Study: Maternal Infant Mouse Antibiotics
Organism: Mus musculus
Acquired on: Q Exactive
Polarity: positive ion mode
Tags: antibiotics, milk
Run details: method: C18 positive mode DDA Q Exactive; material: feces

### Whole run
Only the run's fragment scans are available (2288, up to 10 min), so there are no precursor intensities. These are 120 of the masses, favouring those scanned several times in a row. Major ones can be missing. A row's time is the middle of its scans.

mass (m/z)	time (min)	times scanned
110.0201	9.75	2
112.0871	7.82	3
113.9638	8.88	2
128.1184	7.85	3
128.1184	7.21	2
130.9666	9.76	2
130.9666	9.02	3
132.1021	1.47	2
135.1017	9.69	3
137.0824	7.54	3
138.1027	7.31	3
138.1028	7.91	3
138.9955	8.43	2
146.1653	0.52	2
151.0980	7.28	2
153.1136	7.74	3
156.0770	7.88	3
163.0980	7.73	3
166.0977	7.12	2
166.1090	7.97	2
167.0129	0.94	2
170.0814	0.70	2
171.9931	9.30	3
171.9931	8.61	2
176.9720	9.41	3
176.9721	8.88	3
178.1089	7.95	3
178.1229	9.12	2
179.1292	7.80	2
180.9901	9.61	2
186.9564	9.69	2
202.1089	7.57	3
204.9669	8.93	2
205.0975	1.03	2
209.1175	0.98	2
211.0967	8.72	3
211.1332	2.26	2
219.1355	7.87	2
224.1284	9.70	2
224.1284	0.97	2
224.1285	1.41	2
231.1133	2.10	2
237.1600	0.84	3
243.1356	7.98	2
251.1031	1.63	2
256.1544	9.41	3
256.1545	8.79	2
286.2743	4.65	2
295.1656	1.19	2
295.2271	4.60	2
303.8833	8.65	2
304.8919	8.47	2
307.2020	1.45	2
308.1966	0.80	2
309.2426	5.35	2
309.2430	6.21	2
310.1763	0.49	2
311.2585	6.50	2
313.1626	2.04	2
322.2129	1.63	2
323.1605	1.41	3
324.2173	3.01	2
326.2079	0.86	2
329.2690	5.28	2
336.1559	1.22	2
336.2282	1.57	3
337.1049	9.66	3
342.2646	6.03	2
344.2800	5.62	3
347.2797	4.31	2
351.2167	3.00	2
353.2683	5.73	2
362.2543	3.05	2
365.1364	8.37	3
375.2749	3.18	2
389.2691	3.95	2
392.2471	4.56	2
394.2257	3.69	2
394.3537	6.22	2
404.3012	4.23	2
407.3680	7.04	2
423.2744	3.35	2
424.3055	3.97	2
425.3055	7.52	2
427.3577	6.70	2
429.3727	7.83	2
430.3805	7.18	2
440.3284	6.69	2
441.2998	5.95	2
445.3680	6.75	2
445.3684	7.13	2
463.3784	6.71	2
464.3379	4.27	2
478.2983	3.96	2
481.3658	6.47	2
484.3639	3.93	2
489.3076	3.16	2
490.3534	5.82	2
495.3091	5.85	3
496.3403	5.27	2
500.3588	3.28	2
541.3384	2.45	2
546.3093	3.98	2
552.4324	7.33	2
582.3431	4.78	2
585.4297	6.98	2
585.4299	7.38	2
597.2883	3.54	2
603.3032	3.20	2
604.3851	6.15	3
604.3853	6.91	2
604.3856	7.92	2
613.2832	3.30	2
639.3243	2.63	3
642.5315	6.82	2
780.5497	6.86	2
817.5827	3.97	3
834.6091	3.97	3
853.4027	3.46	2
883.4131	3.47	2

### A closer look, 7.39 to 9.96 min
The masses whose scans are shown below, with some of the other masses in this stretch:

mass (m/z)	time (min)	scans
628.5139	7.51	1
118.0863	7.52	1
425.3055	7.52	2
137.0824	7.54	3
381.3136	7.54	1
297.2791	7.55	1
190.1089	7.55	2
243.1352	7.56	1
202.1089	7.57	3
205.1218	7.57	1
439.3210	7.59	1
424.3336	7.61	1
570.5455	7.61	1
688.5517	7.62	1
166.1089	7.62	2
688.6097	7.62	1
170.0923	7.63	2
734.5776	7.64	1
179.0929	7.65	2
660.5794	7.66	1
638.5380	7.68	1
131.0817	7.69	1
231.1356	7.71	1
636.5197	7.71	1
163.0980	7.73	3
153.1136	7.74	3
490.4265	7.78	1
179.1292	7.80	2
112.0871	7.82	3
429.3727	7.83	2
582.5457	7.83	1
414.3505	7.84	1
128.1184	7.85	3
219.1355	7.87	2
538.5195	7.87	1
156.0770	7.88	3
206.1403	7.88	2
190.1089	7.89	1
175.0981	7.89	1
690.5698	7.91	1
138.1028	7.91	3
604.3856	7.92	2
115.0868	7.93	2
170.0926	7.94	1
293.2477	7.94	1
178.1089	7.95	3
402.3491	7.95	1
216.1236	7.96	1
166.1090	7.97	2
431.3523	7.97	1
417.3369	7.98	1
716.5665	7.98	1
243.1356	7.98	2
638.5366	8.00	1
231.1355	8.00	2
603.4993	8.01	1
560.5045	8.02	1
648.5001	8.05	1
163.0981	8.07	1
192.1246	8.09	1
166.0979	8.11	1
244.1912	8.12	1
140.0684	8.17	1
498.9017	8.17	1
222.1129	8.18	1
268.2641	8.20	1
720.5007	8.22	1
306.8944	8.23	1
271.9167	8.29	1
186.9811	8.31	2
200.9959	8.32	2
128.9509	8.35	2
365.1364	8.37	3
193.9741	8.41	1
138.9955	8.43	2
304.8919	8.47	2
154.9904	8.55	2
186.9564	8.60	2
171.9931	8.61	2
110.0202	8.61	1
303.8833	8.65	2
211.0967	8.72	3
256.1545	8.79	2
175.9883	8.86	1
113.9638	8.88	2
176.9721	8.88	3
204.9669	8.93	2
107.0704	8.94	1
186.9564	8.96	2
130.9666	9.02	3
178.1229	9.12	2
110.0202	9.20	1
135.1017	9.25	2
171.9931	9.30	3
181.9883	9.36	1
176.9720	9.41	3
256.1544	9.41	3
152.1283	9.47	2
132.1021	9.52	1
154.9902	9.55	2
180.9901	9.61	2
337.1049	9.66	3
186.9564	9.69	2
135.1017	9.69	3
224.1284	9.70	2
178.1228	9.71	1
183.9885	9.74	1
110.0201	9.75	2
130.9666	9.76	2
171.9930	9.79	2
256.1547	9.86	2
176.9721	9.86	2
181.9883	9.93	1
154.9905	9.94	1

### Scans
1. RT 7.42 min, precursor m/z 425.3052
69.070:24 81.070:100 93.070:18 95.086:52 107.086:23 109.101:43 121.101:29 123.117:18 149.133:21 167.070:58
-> Composition C28H41O3+; not identified further. Class: Prenol lipids.

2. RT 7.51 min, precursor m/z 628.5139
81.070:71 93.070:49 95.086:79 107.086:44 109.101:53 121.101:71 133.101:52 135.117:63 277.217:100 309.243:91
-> Low-mass fragments fit 109.101 C8H13+, 107.086 C8H11+, 95.086 C7H11+, 93.070 C7H9+, 81.070 C6H9+. Formula candidates: C36H70NO7+, score 0.44.

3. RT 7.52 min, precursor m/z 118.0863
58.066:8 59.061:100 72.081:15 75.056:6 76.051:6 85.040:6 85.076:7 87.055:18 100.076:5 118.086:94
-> Losses from the precursor: CH2O2 to 72.081. Composition C5H12NO2+; not identified further. Much of the strong signal is not assigned to this ion.

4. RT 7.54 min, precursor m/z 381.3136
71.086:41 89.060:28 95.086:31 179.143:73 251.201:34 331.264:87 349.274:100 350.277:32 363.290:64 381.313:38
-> Low-mass fragments fit 95.086 C7H11+, 89.060 C4H9O2+, 71.086 C5H11+.

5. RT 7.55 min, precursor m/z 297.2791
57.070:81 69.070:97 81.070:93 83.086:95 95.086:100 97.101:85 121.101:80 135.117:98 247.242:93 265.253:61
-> Losses from the precursor: CH4O to 265.253. Tentatively the lipid FA 18:1 methyl ester (C19H36O2, [M+H]+).

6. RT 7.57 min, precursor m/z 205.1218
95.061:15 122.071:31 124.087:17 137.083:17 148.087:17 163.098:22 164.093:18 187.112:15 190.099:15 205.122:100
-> Losses from the precursor: H2O to 187.112. Best ion formula, uncertain: C13H17O2+. Possibly formed in the source.

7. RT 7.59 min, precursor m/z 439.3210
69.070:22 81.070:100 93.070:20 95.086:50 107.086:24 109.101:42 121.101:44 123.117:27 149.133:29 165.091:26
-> Composition C29H43O3+; not identified further. Class: Prenol lipids.

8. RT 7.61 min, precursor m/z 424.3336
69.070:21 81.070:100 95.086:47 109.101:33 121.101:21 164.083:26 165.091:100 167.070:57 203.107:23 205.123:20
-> Low-mass fragments fit 167.070 C9H11O3+, 165.091 C10H13O2+, 109.101 C8H13+, 95.086 C7H11+, 81.070 C6H9+.

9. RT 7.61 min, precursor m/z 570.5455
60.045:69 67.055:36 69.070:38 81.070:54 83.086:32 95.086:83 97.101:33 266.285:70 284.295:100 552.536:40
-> C35H72NO4+; most likely C35H71NO4 as [M+H]+. No structure assigned.

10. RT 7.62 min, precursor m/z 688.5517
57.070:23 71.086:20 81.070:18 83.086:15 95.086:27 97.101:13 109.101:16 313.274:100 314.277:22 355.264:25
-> [M+NH4]+ of C42H70O6; a weak lead is cholic acid-C18:2, CCCCCC=CCC=CCCCCCCCC(=O)OC1CCC2(C)C(C1)CC(O)C1C2CC(O)C2(C)C(C(C)CCC(=O)O)CCC12 or something close to it. A better scan would help confirm this.

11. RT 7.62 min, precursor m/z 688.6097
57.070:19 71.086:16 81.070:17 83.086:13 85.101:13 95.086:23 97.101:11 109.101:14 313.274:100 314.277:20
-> C40H82NO7+; most likely C40H78O7 as [M+NH4]+. No structure assigned. Class: Glycerolipids.
Candidates for C40H78O7 [M+NH4]+, with the chance of each:
  0.06 CCCCCCCCCCCCCCCCCC(=O)OCC(O)COCC(O)COC(=O)CCCCCCCCCCCCCCC (in silico)
  0.04 CCCCCCCCCCCCCCCCCC(=O)OCC(COC(=O)CCCCCCCCCCCCCCC)OCC(O)CO
  0.04 CCCCCCCCCCCCCCCCCC(=O)OCC(CO)OC(CO)COC(=O)CCCCCCCCCCCCCCC
  0.86 none of these

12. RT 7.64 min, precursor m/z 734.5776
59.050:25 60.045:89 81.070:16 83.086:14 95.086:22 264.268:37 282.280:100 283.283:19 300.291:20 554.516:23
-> C40H80NO10+; most likely C40H79NO10 as [M+H]+. No structure assigned.

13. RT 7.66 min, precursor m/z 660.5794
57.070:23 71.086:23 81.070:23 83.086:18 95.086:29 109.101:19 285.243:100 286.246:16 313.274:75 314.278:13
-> C38H78NO7+; most likely C38H74O7 as [M+NH4]+. No structure assigned. Class: Glycerolipids.

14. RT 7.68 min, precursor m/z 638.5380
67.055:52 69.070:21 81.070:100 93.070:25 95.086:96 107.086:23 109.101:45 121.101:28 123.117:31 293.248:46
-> C38H72NO6+; most likely C38H68O6 as [M+NH4]+. No structure assigned.

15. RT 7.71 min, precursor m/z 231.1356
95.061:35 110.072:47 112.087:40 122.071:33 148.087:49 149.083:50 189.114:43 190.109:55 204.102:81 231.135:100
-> Composition C11H15N6+; not identified further. This ion alone may not settle the call.

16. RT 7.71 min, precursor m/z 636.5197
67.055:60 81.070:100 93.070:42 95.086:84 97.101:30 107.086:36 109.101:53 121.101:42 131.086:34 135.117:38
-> C38H70NO6+; most likely C38H66O6 as [M+NH4]+. No structure assigned.

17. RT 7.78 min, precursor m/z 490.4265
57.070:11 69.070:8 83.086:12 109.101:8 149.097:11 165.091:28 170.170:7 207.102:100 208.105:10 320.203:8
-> Tentative: alpha-TOCHOPHERYL ACETATE (C31H52O3, [M+NH4]+), CC(=O)Oc1c(C)c(C)c2c(c1C)CCC(C)(CCCC(C)CCCC(C)CCCC(C)C)O2, or a close isomer. Branching and double-bond position are not determined by this spectrum.

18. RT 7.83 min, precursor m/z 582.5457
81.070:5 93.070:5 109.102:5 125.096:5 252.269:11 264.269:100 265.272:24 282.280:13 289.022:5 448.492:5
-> [M+H]+ of Cer 36:1;O3, C36H71NO4.

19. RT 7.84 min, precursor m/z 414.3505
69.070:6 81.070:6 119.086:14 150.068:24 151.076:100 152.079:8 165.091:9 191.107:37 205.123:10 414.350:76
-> Low-mass fragments fit 165.091 C10H13O2+, 151.076 C9H11O2+, 119.086 C9H11+, 81.070 C6H9+, 69.070 C5H9+.

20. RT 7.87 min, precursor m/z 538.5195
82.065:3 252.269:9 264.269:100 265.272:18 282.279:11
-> Fragments are those of a ceramide. Mass fits Cer 18:1;O2/16:0, C34H67NO3, as [M+H]+.

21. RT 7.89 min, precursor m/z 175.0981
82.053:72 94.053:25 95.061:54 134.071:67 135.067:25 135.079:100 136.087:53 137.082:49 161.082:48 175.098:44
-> Composition C9H11N4+; not identified further.

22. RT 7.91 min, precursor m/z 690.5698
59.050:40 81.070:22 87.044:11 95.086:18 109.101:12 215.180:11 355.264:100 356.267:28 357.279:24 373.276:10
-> [M+NH4]+ of C42H72O6; a weak lead is CCCCCCCCC=CCCCCCCCC(=O)OC1CCC2(C)C(C1)CC(O)C1C2CC(O)C2(C)C(C(C)CCC(=O)O)CCC12 or something close to it. A better scan would help confirm this.
Candidates for C42H72O6 [M+NH4]+, with the chance of each:
  0.27 CCCCCCCCC=CCCCCCCCC(=O)OC1CCC2(C)C(C1)CC(O)C1C2CC(O)C2(C)C(C(C)CCC(=O)O)CCC12
  0.73 none of these

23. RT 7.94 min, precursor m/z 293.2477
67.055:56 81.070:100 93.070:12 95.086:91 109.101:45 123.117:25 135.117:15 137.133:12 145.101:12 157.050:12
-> Composition C19H33O2+; not identified further.

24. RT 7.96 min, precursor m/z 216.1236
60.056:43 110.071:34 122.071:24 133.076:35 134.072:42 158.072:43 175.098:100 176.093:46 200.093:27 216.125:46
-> Best ion formula, uncertain: C11H14N5+.

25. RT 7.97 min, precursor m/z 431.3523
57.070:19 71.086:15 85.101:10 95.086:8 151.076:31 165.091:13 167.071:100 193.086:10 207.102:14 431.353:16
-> Composition C28H47O3+; not identified further. Class: Prenol lipids.

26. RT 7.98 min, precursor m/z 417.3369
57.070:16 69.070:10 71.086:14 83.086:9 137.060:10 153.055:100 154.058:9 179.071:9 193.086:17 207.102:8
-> Composition C27H45O3+; not identified further.

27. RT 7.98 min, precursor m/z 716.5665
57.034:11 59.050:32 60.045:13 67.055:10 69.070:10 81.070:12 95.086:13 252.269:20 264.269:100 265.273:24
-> C40H78NO9+; most likely C40H77NO9 as [M+H]+. No structure assigned.

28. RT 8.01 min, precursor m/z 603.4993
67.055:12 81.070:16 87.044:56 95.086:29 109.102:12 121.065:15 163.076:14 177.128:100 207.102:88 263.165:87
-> Best ion formula, uncertain: C38H67O5+. This ion alone may not settle the call.

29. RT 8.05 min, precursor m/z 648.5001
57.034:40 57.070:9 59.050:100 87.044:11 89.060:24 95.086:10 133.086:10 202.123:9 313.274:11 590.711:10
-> Low-mass fragments fit 95.086 C7H11+, 89.060 C4H9O2+, 87.044 C4H7O2+, 59.050 C3H7O+, 57.034 C3H5O+.

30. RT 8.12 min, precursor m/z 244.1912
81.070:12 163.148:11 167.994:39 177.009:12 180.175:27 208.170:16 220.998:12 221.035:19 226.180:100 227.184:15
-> Losses from the precursor: H2O to 226.180, 2 H2O to 208.170, CH2O2 + H2O to 180.175. [M+H]+ of C13H25NO3; a weak lead is N-Undecanoylglycine, CCCCCCCCCCC(=O)NCC(=O)O or something close to it.

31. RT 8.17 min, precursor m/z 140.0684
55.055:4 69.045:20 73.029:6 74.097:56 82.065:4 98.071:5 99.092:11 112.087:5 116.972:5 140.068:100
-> Low-mass fragments fit 98.071 C4H8N3+, 73.029 C3H5O2+, 69.045 C3H5N2+.

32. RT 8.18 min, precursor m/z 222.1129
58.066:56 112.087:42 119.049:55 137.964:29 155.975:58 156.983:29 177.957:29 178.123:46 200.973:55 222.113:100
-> Losses from the precursor: CO2 to 178.123. Best ion formula, uncertain: C12H16NO3+.

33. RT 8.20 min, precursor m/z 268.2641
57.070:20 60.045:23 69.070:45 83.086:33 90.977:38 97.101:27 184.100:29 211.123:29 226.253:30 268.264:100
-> Losses from the precursor: C2H2O to 226.253. Best ion formula, uncertain: C17H34NO+.

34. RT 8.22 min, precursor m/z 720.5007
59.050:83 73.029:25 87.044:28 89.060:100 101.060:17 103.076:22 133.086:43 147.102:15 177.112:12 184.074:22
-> Low-mass fragments fit 103.076 C5H11O2+, 89.060 C4H9O2+, 87.044 C4H7O2+, 73.029 C3H5O2+, 59.050 C3H7O+.

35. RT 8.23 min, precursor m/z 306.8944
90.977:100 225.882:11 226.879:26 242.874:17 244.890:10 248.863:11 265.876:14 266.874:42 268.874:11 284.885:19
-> Reads as inorganic or metal-containing ion.

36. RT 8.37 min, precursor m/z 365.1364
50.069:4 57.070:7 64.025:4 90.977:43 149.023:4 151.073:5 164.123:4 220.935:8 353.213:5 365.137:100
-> Best ion formula, uncertain: C20H22NaO5+. This ion alone may not settle the call.

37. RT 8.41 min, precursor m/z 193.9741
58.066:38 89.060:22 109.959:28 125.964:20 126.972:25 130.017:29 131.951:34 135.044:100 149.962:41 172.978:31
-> Reads as inorganic or metal-containing ion.

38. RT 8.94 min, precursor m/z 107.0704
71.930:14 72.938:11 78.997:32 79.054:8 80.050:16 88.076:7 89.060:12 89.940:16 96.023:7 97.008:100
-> Losses from the precursor: H2O to 89.060. Composition C4H11O3+; not identified further. Much of the strong signal is not assigned to this ion.

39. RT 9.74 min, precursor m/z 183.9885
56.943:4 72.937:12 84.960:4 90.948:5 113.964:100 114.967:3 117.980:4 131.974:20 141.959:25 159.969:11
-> Reads as inorganic or metal-containing ion.

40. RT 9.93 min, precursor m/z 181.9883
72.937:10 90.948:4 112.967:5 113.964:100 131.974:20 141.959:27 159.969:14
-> Reads as inorganic or metal-containing ion.

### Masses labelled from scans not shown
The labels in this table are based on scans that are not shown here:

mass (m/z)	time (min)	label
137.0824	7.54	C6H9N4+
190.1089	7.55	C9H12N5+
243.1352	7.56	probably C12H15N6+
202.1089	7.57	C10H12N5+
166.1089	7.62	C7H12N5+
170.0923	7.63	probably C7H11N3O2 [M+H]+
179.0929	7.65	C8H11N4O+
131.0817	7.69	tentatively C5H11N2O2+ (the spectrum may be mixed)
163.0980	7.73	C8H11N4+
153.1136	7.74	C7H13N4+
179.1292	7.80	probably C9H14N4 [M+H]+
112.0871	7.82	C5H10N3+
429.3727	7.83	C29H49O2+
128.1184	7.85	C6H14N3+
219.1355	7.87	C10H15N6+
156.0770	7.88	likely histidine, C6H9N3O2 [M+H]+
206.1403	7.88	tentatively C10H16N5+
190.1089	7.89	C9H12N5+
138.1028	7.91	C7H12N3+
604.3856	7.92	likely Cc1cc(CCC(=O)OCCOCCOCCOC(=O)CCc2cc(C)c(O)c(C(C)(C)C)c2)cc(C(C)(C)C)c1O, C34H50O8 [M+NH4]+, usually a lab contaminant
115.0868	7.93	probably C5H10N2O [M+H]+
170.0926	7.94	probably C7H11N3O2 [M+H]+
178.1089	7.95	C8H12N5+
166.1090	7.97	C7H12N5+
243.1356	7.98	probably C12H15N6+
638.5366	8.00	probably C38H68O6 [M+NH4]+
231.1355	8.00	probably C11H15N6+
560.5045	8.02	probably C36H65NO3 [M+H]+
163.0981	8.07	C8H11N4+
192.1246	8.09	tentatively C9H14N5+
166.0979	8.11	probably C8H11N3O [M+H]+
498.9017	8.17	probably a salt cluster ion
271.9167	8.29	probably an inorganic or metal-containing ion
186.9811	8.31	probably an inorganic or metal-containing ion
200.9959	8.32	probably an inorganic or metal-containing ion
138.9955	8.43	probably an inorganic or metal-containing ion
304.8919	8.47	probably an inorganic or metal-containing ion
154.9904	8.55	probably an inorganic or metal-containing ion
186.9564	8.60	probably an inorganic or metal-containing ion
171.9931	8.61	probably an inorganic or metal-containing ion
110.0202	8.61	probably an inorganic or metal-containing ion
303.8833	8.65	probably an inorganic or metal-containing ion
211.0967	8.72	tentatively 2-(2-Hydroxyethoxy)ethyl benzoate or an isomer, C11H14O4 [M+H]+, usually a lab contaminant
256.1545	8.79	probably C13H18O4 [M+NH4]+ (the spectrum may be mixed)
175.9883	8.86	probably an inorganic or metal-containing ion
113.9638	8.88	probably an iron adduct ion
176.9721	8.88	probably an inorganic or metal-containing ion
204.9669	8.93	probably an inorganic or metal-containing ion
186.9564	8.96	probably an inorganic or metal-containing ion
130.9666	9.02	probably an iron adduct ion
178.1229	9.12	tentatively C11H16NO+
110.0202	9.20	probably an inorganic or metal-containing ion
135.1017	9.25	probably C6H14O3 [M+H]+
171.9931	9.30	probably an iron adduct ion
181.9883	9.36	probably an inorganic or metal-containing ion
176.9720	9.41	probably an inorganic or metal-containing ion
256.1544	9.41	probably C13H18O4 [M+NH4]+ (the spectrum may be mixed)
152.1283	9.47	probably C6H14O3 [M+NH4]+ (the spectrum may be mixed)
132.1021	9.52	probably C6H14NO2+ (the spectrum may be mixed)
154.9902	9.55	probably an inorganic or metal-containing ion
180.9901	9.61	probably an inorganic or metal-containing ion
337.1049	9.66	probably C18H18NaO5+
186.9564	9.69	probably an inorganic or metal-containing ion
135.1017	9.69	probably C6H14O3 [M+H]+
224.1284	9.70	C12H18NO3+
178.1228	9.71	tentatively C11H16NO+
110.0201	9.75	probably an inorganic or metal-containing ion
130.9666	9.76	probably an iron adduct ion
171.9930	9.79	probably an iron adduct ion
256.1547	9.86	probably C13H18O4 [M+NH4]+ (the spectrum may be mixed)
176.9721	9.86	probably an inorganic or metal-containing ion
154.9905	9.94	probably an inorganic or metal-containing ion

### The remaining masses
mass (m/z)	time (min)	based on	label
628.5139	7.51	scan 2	unlabelled
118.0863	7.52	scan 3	probably C5H12NO2+ (the spectrum may be mixed)
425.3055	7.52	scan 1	C28H41O3+
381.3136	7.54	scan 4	unlabelled
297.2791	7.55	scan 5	tentatively FA 18:1 methyl ester, C19H36O2 [M+H]+
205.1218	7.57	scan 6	tentatively C13H17O2+
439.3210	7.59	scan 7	C29H43O3+
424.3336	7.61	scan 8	unlabelled
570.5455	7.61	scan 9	probably C35H71NO4 [M+H]+
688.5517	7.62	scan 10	tentatively cholic acid-C18:2 or an isomer, C42H70O6 [M+NH4]+
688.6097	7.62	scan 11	probably C40H78O7 [M+NH4]+
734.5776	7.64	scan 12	probably C40H79NO10 [M+H]+
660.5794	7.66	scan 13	probably C38H74O7 [M+NH4]+
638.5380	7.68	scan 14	probably C38H68O6 [M+NH4]+
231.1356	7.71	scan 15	probably C11H15N6+
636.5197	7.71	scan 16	probably C38H66O6 [M+NH4]+
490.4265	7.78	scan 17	tentatively alpha-TOCHOPHERYL ACETATE or an isomer, C31H52O3 [M+NH4]+
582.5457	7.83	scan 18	Cer 36:1;O3, C36H71NO4 [M+H]+
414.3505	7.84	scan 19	unlabelled
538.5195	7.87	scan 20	Cer 18:1;O2/16:0, C34H67NO3 [M+H]+
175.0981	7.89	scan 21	C9H11N4+
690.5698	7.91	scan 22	tentatively CCCCCCCCC=CCCCCCCCC(=O)OC1CCC2(C)C(C1)CC(O)C1C2CC(O)C2(C)C(C(C)CCC(=O)O)CCC12 or an isomer, C42H72O6 [M+NH4]+
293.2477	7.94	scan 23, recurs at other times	C19H33O2+ (perhaps background, or a peak's tail)
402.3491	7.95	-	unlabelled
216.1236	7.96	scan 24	tentatively C11H14N5+
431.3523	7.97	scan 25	C28H47O3+
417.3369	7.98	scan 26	C27H45O3+
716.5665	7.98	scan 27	probably C40H77NO9 [M+H]+
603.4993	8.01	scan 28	tentatively C38H67O5+
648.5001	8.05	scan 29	unlabelled
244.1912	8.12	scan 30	tentatively N-Undecanoylglycine or an isomer, C13H25NO3 [M+H]+
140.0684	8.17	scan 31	unlabelled
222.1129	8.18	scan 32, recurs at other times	tentatively C12H16NO3+ (perhaps background, or a peak's tail)
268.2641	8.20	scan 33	tentatively C17H34NO+
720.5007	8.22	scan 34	unlabelled
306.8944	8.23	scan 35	probably an inorganic or metal-containing ion
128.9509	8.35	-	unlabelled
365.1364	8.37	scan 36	tentatively C20H22NaO5+
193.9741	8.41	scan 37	probably an inorganic or metal-containing ion
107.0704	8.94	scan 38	probably C4H11O3+ (the spectrum may be mixed)
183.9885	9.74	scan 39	probably an inorganic or metal-containing ion
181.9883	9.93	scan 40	probably an inorganic or metal-containing ion